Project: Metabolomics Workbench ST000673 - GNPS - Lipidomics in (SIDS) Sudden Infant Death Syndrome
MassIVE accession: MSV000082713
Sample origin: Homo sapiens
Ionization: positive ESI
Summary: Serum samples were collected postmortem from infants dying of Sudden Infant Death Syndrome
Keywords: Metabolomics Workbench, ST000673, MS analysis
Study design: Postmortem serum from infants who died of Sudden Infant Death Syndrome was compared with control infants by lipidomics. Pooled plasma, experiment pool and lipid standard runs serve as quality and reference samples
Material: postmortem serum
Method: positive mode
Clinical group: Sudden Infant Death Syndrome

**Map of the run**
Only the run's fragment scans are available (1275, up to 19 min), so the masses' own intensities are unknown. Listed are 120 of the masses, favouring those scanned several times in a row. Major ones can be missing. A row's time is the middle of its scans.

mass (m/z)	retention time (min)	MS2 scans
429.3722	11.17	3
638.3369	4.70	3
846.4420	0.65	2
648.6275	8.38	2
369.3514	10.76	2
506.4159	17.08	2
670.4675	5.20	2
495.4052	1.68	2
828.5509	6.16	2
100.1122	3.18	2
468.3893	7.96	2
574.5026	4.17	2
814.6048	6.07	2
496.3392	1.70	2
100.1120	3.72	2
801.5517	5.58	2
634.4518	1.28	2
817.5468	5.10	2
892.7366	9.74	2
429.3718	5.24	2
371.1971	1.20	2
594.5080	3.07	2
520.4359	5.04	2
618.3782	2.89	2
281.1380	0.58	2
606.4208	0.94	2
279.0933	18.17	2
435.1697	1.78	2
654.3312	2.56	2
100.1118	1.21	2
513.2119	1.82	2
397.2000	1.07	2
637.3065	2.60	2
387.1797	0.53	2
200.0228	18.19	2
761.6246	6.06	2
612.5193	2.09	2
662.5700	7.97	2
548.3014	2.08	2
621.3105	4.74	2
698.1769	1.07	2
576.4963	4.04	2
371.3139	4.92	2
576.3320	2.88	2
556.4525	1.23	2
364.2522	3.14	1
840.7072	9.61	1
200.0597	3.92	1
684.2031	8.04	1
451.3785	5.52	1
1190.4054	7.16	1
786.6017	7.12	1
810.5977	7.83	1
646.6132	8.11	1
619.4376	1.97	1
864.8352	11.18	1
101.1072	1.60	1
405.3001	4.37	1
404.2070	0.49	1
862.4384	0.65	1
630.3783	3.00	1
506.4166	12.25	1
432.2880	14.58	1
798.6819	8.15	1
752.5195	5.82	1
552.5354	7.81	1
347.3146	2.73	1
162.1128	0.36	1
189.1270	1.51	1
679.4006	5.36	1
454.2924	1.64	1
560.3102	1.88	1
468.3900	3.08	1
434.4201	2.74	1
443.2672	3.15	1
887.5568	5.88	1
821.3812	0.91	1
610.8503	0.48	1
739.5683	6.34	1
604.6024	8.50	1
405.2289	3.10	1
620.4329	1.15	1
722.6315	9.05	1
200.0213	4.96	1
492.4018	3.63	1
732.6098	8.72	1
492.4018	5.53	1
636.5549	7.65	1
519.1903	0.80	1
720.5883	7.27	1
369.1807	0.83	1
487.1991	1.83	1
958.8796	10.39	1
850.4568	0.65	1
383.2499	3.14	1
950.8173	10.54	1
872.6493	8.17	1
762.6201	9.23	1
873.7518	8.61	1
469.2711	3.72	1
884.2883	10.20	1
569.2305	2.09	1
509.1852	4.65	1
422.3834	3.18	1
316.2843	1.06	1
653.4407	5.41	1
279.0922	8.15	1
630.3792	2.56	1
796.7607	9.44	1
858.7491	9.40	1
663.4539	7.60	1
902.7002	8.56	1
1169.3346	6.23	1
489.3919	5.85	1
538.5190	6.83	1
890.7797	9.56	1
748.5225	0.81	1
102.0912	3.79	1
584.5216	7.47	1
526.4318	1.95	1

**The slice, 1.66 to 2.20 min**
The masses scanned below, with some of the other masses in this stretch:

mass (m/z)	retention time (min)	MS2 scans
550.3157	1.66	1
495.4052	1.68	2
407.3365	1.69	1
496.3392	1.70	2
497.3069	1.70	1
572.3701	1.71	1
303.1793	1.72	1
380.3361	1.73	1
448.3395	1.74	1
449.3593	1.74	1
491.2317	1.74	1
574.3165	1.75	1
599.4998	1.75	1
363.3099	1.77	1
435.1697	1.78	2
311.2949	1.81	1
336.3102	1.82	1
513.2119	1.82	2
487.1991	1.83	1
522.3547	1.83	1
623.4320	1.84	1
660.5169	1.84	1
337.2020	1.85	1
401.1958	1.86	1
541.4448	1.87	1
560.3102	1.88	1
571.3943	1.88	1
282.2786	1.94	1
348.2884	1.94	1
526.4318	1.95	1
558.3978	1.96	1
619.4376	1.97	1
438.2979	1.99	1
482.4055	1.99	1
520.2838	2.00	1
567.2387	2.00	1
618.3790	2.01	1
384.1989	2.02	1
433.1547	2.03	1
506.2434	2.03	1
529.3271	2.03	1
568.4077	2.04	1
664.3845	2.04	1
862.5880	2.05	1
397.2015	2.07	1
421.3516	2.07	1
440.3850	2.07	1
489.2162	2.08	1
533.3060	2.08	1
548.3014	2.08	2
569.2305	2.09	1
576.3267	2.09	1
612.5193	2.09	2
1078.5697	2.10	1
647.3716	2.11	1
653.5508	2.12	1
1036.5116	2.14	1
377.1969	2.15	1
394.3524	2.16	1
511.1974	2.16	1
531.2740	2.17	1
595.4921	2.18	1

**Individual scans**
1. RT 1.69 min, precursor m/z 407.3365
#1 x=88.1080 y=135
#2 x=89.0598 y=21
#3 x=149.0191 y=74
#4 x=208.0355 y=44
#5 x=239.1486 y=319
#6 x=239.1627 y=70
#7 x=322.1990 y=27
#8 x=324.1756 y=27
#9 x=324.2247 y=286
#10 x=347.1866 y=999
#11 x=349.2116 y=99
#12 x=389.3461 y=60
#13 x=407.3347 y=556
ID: Ion formula C22H47O6+; adduct and structure open. A better scan would help confirm this.

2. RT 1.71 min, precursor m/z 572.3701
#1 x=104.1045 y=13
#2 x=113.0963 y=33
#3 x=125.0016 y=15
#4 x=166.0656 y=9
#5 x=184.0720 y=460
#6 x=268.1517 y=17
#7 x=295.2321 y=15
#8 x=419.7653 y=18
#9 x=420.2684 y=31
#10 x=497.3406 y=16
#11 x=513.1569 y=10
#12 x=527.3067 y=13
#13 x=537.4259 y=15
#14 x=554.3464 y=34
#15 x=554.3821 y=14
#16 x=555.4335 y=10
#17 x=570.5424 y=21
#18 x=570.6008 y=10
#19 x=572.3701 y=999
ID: Ion formula C30H55NO7P+; adduct and structure open.

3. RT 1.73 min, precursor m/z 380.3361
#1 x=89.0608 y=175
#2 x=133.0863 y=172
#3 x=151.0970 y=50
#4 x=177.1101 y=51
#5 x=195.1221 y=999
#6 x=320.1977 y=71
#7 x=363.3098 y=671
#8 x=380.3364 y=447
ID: [M+NH4]+ of C20H42O5; probably 3,6,9,12-Tetraoxatetracosan-1-ol, CCCCCCCCCCCCOCCOCCOCCOCCO or a near isomer. Class: Organooxygen compounds.
Peak assignments: 151.0970: C6H15O4+; 195.1221: C8H19O5+; 363.3098: C20H43O5+ (NH3 lost); 380.3364: C20H46NO5+ precursor

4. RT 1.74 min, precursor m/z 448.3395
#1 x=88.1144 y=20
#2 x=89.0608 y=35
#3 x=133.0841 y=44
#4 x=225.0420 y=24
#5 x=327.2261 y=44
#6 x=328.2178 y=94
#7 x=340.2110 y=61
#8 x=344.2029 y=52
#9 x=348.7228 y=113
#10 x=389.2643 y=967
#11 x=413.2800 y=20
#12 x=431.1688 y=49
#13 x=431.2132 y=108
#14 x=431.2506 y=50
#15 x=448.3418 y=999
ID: Tentative composition C25H47NNaO4+.
Peak assignments: 389.2643: C22H38NaO4+ (C3H9N lost); 448.3418: C25H47NNaO4+ precursor

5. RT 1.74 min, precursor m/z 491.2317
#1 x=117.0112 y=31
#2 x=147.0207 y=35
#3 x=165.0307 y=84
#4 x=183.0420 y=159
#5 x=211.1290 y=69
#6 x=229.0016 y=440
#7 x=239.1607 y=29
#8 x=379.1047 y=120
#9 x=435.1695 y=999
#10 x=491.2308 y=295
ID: Tentative composition C23H41O7P2+. Class: Benzene and substituted derivatives.
Peak assignments: 165.0307: C5H10O4P+; 229.0016: C5H11O6P2+; 435.1695: C19H33O7P2+ (C4H8 lost); 491.2308: C23H41O7P2+ precursor

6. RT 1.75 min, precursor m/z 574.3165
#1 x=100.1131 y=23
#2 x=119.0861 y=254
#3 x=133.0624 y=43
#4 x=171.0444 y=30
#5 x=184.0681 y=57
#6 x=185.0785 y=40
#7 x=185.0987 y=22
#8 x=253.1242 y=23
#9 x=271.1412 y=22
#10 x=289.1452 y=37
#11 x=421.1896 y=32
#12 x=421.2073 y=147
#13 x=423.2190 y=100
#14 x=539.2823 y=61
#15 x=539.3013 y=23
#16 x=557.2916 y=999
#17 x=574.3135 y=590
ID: Mass differences fit NH3 to 557.2916. By mass alone: 119.0861 C9H11+.

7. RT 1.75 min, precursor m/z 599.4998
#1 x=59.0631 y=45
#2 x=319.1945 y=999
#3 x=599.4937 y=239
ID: Tentative composition C34H67N2O6+. This ion alone may not settle the call.

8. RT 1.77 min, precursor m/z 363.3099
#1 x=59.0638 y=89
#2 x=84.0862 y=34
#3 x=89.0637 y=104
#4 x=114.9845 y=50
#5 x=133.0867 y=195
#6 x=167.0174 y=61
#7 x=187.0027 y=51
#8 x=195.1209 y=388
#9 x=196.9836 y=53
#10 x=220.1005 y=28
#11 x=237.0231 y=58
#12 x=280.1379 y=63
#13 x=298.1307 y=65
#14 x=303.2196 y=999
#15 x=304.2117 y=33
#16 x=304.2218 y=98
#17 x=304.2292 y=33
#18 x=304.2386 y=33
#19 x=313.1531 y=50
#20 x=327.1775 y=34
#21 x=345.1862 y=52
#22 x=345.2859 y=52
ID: Elutes with scan 3, and together they fit one molecule, C20H42O5, as [M+NH4]+ there and [M+H]+ here. That would make the ion C20H43O5+.

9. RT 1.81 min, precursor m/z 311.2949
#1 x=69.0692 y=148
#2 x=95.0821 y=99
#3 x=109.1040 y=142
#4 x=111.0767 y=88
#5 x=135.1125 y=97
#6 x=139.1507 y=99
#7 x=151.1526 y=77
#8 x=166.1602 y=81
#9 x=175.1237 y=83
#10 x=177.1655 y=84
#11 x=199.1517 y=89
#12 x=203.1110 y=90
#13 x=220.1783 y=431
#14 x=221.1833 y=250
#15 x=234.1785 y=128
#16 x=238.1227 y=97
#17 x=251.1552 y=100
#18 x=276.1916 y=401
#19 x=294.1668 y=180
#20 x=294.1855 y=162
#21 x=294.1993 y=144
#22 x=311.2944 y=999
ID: Tentative composition C20H39O2+.

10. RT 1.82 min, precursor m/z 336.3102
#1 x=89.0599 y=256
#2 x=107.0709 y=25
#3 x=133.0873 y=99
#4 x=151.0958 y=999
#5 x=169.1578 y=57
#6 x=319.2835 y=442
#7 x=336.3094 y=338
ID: [M+NH4]+ of C18H38O4; probably Triethylene Glycol Monododecyl Ether, CCCCCCCCCCCCOCCOCCOCCO or a near isomer. Class: Organooxygen compounds.
Peak assignments: 151.0958: C6H15O4+; 169.1578: C11H21O+; 319.2835: C18H39O4+ (NH3 lost); 336.3094: C18H42NO4+ precursor

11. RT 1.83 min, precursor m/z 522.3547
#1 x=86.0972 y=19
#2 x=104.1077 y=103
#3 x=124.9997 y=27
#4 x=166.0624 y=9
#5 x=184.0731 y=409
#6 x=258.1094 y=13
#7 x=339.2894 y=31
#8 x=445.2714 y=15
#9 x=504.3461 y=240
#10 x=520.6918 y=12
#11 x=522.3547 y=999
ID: lysophosphatidylcholine; LPC 18:1; C26H52NO7P; [M+H]+.
Peak assignments: 86.0972: C5H12N+; 104.1077: C5H14NO+; 124.9997: C2H6O4P+; 184.0731: C5H15NO4P+; 339.2894: C21H39O3+; 504.3461: C26H51NO6P+ (H2O lost); 522.3547: C26H53NO7P+ precursor

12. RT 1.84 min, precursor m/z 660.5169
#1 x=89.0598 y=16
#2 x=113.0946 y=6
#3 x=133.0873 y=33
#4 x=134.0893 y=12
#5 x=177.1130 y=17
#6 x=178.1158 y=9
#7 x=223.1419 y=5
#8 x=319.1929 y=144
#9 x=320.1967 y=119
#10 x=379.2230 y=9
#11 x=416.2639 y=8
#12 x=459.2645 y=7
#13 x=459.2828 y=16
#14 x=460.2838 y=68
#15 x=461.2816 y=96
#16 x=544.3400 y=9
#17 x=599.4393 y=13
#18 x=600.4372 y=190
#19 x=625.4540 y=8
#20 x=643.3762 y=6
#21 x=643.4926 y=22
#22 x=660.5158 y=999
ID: Mass differences fit NH3 to 643.4926. By mass alone: 89.0598 C4H9O2+.

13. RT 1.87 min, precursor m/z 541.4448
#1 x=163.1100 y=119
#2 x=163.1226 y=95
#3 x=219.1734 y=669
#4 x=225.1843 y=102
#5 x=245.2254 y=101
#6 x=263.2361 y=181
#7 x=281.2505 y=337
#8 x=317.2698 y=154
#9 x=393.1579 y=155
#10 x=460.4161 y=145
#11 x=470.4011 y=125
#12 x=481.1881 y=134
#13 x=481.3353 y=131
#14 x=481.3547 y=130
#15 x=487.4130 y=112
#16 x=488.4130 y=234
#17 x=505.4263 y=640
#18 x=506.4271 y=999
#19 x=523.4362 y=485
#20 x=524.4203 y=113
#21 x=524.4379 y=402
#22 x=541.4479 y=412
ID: Tentative composition C32H61O6+. This ion alone may not settle the call.

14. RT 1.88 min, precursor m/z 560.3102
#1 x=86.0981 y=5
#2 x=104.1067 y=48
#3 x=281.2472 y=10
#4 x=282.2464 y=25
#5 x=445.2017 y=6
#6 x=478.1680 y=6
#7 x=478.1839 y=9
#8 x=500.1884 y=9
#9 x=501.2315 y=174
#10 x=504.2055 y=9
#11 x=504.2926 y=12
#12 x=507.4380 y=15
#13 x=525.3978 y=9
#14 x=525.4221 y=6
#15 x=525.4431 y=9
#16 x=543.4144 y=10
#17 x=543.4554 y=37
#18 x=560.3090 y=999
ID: Appears at about the same time as scan 11, and the two masses fit one molecule, C26H52NO7P, as [M+H]+ there and [M+K]+ here. So this ion is probably C26H52KNO7P+.

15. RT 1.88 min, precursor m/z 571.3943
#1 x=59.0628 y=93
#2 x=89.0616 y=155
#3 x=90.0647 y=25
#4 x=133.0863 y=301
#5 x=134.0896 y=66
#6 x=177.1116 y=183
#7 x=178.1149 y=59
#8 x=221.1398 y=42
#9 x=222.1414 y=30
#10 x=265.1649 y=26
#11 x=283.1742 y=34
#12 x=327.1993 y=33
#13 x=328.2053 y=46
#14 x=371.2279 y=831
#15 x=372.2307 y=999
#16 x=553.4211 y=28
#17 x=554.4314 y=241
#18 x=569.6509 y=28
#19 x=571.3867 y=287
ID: Tentative composition C30H55N2O8+. This ion alone may not settle the call.

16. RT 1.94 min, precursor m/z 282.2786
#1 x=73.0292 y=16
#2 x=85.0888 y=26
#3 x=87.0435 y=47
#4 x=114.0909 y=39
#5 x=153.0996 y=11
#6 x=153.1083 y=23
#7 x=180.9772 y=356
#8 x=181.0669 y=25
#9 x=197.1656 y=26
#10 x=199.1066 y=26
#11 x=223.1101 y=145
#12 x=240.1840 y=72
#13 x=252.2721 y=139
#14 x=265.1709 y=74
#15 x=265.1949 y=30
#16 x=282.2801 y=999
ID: Ion formula C18H36NO+; adduct and structure open. A better scan would help confirm this.

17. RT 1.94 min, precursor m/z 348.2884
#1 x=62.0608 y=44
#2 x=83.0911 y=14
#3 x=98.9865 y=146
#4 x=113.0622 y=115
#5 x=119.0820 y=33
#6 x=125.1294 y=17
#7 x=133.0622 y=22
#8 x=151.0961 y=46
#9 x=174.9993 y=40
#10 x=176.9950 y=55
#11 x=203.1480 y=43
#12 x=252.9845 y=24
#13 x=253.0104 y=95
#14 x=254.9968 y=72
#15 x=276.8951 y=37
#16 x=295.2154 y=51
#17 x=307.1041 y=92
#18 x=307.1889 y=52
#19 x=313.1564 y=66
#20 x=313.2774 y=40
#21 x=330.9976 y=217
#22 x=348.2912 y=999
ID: Tentative composition C22H38NO2+. A better scan would help confirm this.

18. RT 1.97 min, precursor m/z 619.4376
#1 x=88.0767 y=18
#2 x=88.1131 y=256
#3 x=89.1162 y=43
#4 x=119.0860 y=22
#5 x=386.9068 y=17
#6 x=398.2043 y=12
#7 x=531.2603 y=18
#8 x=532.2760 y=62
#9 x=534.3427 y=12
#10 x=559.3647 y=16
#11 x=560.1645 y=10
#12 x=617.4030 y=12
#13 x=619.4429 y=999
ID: Tentative composition C31H64NaO10+. This ion alone may not settle the call.

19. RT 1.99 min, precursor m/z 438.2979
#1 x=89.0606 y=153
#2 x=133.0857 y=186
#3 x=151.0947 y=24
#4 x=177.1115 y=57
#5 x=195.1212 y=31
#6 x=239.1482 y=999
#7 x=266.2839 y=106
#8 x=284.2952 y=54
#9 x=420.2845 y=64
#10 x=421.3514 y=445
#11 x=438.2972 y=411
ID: Tentative composition C21H45NO6P+.

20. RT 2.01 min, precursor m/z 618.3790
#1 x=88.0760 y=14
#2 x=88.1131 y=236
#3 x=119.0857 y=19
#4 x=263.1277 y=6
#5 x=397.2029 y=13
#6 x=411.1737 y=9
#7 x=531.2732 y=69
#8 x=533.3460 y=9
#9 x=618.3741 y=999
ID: By mass alone: 119.0857 C9H11+, 88.1131 C5H14N+, 88.0760 C4H10NO+. Ranked ion formulas (unconfirmed): C38H52NO6+ 0.41.

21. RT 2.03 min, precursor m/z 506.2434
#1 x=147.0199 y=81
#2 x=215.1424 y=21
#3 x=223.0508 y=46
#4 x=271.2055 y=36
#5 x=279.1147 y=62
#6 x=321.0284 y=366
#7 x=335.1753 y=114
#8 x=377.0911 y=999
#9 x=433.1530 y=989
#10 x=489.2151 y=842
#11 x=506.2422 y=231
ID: C23H42NO7P2+; most likely C23H38O7P2 as [M+NH4]+. No structure assigned.
Structure candidates for C23H38O7P2 [M+NH4]+, most likely first: 0.18 CC(C)(C)c1cc(C(C)(C)C)c(OP2OCC3(CO2)COP(=O)(O)OC3)c(C(C)(C)C)c1 (in silico); 0.82 not listed
Peak assignments: 147.0199: C5H8O3P+; 279.1147: C15H20O3P+; 321.0284: C11H15O7P2+; 377.0911: C15H23O7P2+; 433.1530: C19H31O7P2+ (C4H11N lost); 489.2151: C23H39O7P2+ (NH3 lost); 506.2422: C23H42NO7P2+ precursor

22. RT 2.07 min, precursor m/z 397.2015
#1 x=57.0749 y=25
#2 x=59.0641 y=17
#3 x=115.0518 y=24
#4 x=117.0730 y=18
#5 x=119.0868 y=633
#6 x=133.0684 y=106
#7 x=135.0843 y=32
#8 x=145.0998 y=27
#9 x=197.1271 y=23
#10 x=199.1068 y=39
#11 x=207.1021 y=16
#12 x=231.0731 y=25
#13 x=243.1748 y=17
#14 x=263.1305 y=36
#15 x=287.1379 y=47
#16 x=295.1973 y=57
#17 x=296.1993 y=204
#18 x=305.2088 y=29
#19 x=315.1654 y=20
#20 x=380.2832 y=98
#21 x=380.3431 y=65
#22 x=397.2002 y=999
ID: Tentative composition C24H29O5+. A better scan would help confirm this.

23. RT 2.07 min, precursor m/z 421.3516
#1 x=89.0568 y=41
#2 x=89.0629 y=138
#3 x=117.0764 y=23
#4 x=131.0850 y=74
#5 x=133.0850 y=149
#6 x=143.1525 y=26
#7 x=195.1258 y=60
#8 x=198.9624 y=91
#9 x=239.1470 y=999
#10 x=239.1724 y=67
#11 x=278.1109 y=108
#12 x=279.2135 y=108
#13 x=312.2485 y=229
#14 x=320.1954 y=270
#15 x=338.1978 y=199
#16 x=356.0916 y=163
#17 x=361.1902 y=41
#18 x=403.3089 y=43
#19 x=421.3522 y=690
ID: Tentative composition C23H49O6+. A better scan would help confirm this.

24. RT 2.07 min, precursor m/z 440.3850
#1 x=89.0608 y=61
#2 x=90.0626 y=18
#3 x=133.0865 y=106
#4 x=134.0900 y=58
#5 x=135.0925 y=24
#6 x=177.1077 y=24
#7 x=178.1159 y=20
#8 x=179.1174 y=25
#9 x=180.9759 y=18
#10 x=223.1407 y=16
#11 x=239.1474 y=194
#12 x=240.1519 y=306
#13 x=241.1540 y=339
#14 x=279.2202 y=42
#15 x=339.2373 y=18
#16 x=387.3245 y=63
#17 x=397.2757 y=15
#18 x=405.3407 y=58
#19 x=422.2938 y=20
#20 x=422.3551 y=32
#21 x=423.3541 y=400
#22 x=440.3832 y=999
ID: By mass alone: 133.0865 C6H13O3+, 89.0608 C4H9O2+.

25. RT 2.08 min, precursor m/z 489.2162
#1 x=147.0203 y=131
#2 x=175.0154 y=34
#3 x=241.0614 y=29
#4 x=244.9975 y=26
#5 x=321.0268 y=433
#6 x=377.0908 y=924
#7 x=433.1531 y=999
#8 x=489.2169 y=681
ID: Comes out with scan 21, and together they fit one molecule, C23H38O7P2, as [M+NH4]+ there and [M+H]+ here. The ion is then C23H39O7P2+.
Peak assignments: 147.0203: C5H8O3P+; 377.0908: C15H23O7P2+; 433.1531: C19H31O7P2+ (C4H8 lost); 489.2169: C23H39O7P2+ precursor

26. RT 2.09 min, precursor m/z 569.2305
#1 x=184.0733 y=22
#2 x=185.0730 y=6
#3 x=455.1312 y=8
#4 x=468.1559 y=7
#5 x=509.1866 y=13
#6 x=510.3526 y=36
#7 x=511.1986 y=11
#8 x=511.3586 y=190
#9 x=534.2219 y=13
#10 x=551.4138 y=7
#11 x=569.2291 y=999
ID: Tentative composition C33H38KO6+. This ion alone may not settle the call.

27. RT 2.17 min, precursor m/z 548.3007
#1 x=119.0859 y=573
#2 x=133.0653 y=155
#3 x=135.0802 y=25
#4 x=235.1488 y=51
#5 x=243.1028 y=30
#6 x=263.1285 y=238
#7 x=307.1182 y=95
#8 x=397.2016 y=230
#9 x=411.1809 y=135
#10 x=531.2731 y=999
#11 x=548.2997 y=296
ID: C33H42NO6+; most likely C33H38O6 as [M+NH4]+. No structure assigned.
Peak assignments: 119.0859: C9H11+; 133.0653: C9H9O+; 235.1488: C18H19+; 263.1285: C15H19O4+; 307.1182: C16H19O6+; 397.2016: C24H29O5+; 411.1809: C24H27O6+; 531.2731: C33H39O6+ (NH3 lost); 548.2997: C33H42NO6+ precursor

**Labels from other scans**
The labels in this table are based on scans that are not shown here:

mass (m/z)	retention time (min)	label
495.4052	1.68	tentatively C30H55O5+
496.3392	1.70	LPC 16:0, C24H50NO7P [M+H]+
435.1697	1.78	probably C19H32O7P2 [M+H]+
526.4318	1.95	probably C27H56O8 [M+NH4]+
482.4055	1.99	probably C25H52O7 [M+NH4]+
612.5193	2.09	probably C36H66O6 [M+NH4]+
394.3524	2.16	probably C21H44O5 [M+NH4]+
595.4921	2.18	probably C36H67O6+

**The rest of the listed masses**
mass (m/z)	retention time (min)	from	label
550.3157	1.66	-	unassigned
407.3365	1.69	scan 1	probably C22H47O6+
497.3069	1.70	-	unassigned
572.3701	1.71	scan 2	probably C30H55NO7P+
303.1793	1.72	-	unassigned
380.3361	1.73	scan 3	likely 3,6,9,12-Tetraoxatetracosan-1-ol or an isomer, C20H42O5 [M+NH4]+, usually a lab contaminant
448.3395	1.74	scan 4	tentatively C25H47NNaO4+
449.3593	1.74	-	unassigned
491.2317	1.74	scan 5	tentatively C23H41O7P2+
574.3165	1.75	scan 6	unassigned
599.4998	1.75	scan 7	tentatively C34H67N2O6+
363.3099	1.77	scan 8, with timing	probably [M+H]+ of the molecule that gives 380.3361 (likely 3,6,9,12-Tetraoxatetracosan-1-ol or an isomer), usually a lab contaminant
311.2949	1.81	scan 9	tentatively C20H39O2+
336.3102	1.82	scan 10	likely Triethylene Glycol Monododecyl Ether or an isomer, C18H38O4 [M+NH4]+, usually a lab contaminant
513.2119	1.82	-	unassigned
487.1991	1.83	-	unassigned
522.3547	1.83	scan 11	LPC 18:1, C26H52NO7P [M+H]+
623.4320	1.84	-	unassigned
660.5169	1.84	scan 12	unassigned
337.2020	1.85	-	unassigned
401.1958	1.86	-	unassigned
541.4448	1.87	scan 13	tentatively C32H61O6+
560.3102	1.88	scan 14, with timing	probably [M+K]+ of the molecule that gives 522.3547 (LPC 18:1)
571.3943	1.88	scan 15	tentatively C30H55N2O8+
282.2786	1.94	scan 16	probably C18H36NO+
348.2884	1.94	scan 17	tentatively C22H38NO2+
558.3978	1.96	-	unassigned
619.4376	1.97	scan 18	tentatively C31H64NaO10+
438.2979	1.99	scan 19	tentatively C21H45NO6P+
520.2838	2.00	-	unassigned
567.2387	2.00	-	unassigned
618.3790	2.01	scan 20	unassigned
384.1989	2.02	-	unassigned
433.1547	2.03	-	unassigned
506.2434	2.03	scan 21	probably C23H38O7P2 [M+NH4]+
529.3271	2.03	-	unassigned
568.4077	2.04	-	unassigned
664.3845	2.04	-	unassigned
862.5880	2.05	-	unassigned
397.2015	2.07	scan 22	tentatively C24H29O5+
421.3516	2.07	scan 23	tentatively C23H49O6+
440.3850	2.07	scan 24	unassigned
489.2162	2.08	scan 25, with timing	probably [M+H]+ of the molecule that gives 506.2434 (C23H38O7P2)
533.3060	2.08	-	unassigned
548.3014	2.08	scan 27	probably C33H38O6 [M+NH4]+
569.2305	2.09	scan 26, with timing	probably [M+K]+ of the molecule that gives 548.3014 (C33H38O6)
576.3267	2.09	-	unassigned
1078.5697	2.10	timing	probably [2M+NH4]+ of the molecule that gives 548.3014 (C33H38O6)
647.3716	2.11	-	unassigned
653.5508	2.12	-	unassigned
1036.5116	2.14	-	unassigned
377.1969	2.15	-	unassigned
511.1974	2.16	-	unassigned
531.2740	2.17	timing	probably [M+H]+ of the molecule that gives 548.3014 (C33H38O6)

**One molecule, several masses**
- At 1.73 min, 2 masses probably come from one molecule, likely 3,6,9,12-Tetraoxatetracosan-1-ol or an isomer (C20H42O5), usually a lab contaminant: 380.3361 [M+NH4]+ and 363.3099 [M+H]+.
- At 1.83 min, 2 masses probably come from one molecule, LPC 18:1 (C26H52NO7P): 522.3547 [M+H]+ and 560.3102 [M+K]+.
- At 2.03 min, 2 masses probably come from one molecule, C23H38O7P2: 506.2434 [M+NH4]+ and 489.2162 [M+H]+.
- At 2.08 min, 4 masses probably come from one molecule, C33H38O6: 548.3014 [M+NH4]+, 531.2740 [M+H]+, 569.2305 [M+K]+ and 1078.5697 [2M+NH4]+.